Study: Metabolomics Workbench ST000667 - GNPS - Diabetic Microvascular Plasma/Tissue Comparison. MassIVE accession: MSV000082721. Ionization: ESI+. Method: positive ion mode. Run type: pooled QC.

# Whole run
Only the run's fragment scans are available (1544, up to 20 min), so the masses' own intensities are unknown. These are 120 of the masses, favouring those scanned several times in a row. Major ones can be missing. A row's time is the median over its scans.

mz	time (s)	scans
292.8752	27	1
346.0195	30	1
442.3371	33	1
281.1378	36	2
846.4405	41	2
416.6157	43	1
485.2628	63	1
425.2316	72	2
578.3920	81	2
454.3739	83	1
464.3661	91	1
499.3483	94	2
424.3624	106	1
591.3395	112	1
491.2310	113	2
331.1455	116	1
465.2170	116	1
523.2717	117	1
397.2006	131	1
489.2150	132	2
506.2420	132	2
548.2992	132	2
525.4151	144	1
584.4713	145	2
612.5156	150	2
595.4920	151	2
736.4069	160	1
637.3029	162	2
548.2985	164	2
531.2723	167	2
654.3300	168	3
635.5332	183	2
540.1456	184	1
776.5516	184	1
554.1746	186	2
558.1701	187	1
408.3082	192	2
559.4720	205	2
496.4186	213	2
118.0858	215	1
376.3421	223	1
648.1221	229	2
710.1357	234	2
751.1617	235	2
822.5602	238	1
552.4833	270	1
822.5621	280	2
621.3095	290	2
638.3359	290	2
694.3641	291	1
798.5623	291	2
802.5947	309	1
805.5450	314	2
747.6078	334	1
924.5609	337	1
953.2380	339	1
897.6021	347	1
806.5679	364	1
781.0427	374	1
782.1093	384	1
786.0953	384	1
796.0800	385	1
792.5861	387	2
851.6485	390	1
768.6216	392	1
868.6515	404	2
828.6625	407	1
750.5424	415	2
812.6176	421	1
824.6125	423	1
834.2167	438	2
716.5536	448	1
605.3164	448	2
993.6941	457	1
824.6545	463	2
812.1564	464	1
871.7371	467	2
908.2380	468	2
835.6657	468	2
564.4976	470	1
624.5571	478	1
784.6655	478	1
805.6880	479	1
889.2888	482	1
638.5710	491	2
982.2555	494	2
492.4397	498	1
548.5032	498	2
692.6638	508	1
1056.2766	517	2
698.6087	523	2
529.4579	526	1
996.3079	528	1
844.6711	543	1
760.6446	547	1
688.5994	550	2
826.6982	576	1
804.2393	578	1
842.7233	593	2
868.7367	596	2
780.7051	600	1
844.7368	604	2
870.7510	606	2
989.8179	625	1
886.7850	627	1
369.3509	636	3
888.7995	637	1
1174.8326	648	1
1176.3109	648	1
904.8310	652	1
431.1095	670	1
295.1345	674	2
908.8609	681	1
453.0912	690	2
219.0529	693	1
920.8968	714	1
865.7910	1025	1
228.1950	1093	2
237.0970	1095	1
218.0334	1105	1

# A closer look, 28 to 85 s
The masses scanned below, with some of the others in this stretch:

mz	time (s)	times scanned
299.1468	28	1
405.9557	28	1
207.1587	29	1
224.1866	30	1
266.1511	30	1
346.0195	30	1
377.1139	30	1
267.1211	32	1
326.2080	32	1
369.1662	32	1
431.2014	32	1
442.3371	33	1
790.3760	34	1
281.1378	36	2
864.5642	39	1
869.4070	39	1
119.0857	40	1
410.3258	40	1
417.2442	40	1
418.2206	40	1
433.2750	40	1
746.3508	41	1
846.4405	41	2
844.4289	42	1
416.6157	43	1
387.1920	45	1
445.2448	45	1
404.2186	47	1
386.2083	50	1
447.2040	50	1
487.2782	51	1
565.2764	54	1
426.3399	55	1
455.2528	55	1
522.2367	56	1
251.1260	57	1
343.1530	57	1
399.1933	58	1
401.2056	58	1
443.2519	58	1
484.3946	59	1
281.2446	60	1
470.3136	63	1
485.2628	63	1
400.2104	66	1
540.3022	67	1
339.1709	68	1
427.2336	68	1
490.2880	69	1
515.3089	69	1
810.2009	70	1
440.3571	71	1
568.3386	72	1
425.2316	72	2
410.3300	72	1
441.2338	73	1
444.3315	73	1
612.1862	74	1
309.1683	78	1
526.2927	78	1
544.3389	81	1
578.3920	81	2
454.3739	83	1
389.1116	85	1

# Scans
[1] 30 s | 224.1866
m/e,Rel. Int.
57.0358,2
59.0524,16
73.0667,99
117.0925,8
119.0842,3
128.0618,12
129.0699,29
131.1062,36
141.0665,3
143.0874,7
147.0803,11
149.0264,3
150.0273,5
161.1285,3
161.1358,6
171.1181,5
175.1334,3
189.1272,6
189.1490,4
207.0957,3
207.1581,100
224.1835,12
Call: Composition C10H26NO4+; not identified further. A better scan would help confirm this. Much of the strong signal is not assigned to this ion.

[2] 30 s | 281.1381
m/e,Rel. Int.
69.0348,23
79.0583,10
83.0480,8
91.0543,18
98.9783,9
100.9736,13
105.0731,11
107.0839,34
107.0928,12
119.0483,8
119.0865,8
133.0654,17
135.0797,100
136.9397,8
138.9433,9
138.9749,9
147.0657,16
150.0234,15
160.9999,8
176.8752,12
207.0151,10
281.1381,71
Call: Ion C15H21O5+, likely [M+H]+ of C15H20O5; structure open. Confidence 0.76.
Annotated peaks:
281.1381 precursor
147.0657 C6H11O4+
135.0797 C9H11O+
133.0654 C9H9O+
119.0865 C9H11+
119.0483 C8H7O+
91.0543 C7H7+

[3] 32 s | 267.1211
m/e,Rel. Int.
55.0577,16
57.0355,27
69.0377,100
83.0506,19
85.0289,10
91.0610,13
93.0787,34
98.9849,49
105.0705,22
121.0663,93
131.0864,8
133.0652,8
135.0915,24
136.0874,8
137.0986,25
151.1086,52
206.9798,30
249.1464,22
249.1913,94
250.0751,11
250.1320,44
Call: Composition C14H19O5+; not identified further. A better scan would help confirm this.

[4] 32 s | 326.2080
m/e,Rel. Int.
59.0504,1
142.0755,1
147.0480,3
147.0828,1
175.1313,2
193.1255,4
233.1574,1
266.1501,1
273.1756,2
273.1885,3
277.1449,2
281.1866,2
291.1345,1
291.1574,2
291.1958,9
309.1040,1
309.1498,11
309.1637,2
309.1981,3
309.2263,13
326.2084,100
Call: Ion formula probably C19H29NNaO2+. This ion alone may not settle the call.

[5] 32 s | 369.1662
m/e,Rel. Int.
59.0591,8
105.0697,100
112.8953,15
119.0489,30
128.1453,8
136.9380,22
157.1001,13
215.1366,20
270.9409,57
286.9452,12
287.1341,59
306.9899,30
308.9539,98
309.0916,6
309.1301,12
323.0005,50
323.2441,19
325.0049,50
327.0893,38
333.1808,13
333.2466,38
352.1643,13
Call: Ion formula probably C20H26NaO5+.

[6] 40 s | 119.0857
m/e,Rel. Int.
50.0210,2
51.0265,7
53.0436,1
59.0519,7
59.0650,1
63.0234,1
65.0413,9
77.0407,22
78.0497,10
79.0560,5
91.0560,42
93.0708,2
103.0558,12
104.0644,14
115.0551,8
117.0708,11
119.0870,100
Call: Ion formula probably C9H11+. Possibly formed in the source.

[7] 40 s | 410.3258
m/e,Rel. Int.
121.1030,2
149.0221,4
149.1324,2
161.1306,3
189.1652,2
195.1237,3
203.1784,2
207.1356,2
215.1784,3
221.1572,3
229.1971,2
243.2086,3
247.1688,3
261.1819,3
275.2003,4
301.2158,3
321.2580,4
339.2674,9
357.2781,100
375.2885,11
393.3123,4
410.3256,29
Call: Ion formula probably C24H44NO4+. The call may need more than this one scan. Confidence 0.62.
Annotated peaks:
410.3256 precursor
375.2885 C24H39O3+ (loss of H2O + NH3)
357.2781 C24H37O2+ (loss of 2 H2O + NH3)
339.2674 C24H35O+
321.2580 C24H33+

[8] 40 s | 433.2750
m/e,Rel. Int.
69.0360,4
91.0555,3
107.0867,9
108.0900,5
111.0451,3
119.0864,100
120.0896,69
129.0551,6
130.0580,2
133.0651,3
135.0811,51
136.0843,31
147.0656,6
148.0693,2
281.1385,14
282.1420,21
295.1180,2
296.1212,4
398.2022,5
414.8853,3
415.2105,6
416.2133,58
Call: Low-mass fragments fit 135.0811 C9H11O+, 119.0864 C9H11+, 107.0867 C8H11+.

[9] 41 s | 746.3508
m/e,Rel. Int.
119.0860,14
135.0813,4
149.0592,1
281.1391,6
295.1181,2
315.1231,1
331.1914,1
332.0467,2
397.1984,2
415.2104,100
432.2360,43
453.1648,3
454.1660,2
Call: Formula candidates: C42H52NO11+ 0.11. Low-mass fragments fit 119.0860 C9H11+.

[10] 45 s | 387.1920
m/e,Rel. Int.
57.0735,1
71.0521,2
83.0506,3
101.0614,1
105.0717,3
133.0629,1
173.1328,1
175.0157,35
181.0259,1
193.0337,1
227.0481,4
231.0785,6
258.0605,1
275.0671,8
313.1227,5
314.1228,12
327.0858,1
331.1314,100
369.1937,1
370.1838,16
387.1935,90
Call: Formula candidates: C19H32O6P+ 0.30. Neutral losses: C4H8 to 331.1314.

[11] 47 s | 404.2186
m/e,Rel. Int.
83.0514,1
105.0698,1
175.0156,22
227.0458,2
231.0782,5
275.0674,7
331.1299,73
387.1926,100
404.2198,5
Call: Reads as metal adduct ion. Confidence 0.57.

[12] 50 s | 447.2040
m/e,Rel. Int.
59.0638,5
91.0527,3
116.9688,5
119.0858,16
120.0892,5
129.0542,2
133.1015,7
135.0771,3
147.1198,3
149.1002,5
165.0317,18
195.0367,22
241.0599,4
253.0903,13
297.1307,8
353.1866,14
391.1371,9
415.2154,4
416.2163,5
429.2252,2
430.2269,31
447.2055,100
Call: Low-mass fragments fit 133.1015 C10H13+, 119.0858 C9H11+.

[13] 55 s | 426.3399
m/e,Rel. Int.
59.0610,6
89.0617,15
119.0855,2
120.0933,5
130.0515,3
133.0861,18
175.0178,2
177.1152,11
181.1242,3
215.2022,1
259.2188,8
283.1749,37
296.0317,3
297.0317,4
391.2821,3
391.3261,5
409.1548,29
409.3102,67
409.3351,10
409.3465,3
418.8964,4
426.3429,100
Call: Ion formula probably C21H48NO7+. A better scan would help confirm this.

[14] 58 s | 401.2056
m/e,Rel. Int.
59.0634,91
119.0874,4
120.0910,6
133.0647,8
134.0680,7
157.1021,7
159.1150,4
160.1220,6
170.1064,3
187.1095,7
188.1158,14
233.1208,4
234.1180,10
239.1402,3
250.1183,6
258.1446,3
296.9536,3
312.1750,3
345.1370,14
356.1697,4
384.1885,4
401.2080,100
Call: Composition C22H29N2O5+; not identified further. This ion alone may not settle the call.

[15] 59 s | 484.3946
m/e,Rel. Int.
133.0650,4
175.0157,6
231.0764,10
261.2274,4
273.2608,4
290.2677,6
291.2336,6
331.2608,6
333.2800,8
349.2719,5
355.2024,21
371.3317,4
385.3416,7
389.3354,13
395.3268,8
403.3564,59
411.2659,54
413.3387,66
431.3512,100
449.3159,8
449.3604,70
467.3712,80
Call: Neutral losses: NH3 to 467.3712, H2O + NH3 to 449.3604.

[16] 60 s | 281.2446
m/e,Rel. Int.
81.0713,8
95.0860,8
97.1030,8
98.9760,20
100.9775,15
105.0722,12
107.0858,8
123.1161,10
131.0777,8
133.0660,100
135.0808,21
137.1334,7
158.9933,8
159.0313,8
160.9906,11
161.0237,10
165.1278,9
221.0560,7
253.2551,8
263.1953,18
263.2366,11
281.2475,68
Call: Composition C18H33O2+; not identified further.

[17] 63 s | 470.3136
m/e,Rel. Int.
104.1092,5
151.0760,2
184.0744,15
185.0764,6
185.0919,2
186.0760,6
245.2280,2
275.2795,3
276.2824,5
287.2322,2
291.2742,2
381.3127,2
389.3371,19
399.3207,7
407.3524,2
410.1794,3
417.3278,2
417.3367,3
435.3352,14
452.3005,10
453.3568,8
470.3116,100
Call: Ion formula probably C22H47NO7P+. The selected precursor is its M+2 isotope peak.

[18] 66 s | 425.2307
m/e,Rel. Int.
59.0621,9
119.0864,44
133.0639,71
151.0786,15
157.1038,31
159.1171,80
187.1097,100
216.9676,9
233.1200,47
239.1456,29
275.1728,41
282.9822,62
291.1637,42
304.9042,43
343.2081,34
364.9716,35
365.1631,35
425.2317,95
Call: Low-mass fragments fit 159.1171 C12H15+, 119.0864 C9H11+.

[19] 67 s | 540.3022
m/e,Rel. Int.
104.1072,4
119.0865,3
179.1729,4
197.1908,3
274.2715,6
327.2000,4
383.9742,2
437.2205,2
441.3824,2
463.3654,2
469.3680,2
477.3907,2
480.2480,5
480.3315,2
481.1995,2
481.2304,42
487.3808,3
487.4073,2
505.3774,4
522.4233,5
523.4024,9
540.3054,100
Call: Tentatively the lipid LPC 18:3 (C26H48NO7P, [M+Na]+). The call may need more than this one scan. Confidence 0.52.
Annotated peaks:
540.3054 precursor
481.2304 C23H39NaO7P+ (loss of C3H9N)
480.2480 C23H40NNaO6P+ (loss of C3H8O)
197.1908 C13H25O+
119.0865 C9H11+
104.1072 C5H14NO+

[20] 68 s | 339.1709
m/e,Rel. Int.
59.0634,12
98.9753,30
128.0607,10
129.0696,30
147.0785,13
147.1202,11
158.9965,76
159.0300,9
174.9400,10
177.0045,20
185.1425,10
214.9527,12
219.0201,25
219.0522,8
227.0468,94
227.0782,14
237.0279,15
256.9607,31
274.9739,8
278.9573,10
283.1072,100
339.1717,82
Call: Ion formula probably C20H23N2O3+.

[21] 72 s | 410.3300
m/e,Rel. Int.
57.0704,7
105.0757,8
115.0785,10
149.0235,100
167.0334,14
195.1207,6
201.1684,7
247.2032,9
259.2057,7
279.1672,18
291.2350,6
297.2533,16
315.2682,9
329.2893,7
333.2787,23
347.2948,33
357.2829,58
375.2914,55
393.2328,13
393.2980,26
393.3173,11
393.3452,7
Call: Ion formula probably C21H48NO4S+.

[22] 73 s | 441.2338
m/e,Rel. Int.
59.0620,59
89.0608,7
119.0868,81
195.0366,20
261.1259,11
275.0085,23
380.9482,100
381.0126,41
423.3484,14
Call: Low-mass fragments fit 119.0868 C9H11+, 89.0608 C4H9O2+.

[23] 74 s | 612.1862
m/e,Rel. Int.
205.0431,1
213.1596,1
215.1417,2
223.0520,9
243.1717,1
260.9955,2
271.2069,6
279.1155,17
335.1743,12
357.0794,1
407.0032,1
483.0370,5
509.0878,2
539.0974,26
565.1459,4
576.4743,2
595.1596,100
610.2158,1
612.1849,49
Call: Formula candidates: C20H35N3NaO17+ 0.11. Neutral losses: NH3 to 595.1596.

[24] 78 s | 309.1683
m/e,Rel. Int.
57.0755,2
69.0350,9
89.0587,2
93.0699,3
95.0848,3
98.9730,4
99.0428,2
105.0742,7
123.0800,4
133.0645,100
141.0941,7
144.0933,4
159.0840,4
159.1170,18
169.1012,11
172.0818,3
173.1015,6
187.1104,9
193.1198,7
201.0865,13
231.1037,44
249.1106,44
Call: Ion formula probably C17H25O5+. A better scan would help confirm this. Confidence 0.73.
Annotated peaks:
231.1037 C14H15O3+
169.1012 C13H13+
159.1170 C12H15+
133.0645 C9H9O+

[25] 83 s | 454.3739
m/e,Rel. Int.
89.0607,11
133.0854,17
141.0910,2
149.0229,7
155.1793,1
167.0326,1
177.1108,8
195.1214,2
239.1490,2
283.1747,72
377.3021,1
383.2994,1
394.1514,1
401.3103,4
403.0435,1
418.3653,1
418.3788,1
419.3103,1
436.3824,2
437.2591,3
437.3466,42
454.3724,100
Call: [M+NH4]+ of C23H48O7; a weak lead is CCCCCCCCCCCOCCOCCOCCOCCOCCOCCO or something close to it. Confidence 0.50. Class: Organooxygen compounds.
Annotated peaks:
454.3724 precursor
437.3466 C23H49O7+ (loss of NH3)
283.1747 C12H27O7+
133.0854 C6H13O3+
89.0607 C4H9O2+
Possible structures for C23H48O7 [M+NH4]+ (probability):
CCCCCCCCCCCOCCOCCOCCOCCOCCOCCO, p=0.39
CCCCCCCCCC(C)OCCOCCOCCOCCOCCOCCO (in silico), p=0.03
other, p=0.58

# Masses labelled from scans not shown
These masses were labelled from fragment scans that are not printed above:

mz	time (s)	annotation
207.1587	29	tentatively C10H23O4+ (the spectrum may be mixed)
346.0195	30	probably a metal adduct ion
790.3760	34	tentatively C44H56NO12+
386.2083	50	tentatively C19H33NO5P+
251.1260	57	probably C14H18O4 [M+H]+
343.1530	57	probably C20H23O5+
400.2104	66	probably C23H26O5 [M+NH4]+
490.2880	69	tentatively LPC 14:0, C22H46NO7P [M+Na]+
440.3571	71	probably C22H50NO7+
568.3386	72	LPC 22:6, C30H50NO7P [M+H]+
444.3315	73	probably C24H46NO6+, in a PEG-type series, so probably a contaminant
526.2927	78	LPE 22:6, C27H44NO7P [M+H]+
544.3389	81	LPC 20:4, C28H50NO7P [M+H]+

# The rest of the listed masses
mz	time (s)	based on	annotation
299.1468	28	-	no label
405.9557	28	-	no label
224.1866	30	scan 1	probably C10H26NO4+ (the spectrum may be mixed)
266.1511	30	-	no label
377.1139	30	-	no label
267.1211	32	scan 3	probably C14H19O5+
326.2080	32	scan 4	tentatively C19H29NNaO2+
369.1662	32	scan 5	tentatively C20H26NaO5+
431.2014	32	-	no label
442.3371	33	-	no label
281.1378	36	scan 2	probably C15H20O5 [M+H]+
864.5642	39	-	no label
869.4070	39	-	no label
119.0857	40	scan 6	tentatively C9H11+
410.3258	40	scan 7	tentatively C24H44NO4+
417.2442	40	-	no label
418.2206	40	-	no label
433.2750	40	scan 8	no label
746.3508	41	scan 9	no label
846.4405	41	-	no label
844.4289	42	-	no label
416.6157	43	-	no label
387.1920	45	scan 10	no label
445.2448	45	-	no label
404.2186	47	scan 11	probably a metal adduct ion
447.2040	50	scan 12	no label
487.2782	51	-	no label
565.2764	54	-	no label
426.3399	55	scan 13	tentatively C21H48NO7+
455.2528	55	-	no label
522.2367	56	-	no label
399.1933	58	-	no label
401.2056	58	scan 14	probably C22H29N2O5+
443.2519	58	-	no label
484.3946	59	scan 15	no label
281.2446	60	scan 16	probably C18H33O2+
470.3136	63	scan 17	perhaps an isotope peak of C22H47NO7P+
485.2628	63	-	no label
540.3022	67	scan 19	tentatively LPC 18:3, C26H48NO7P [M+Na]+
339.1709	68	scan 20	tentatively C20H23N2O3+
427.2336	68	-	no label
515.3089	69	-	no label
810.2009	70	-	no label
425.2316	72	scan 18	no label
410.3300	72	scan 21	tentatively C21H48NO4S+
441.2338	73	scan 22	no label
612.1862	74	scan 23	no label
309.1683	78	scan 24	tentatively C17H25O5+
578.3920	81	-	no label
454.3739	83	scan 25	tentatively CCCCCCCCCCCOCCOCCOCCOCCOCCOCCO or an isomer, C23H48O7 [M+NH4]+, usually a lab contaminant
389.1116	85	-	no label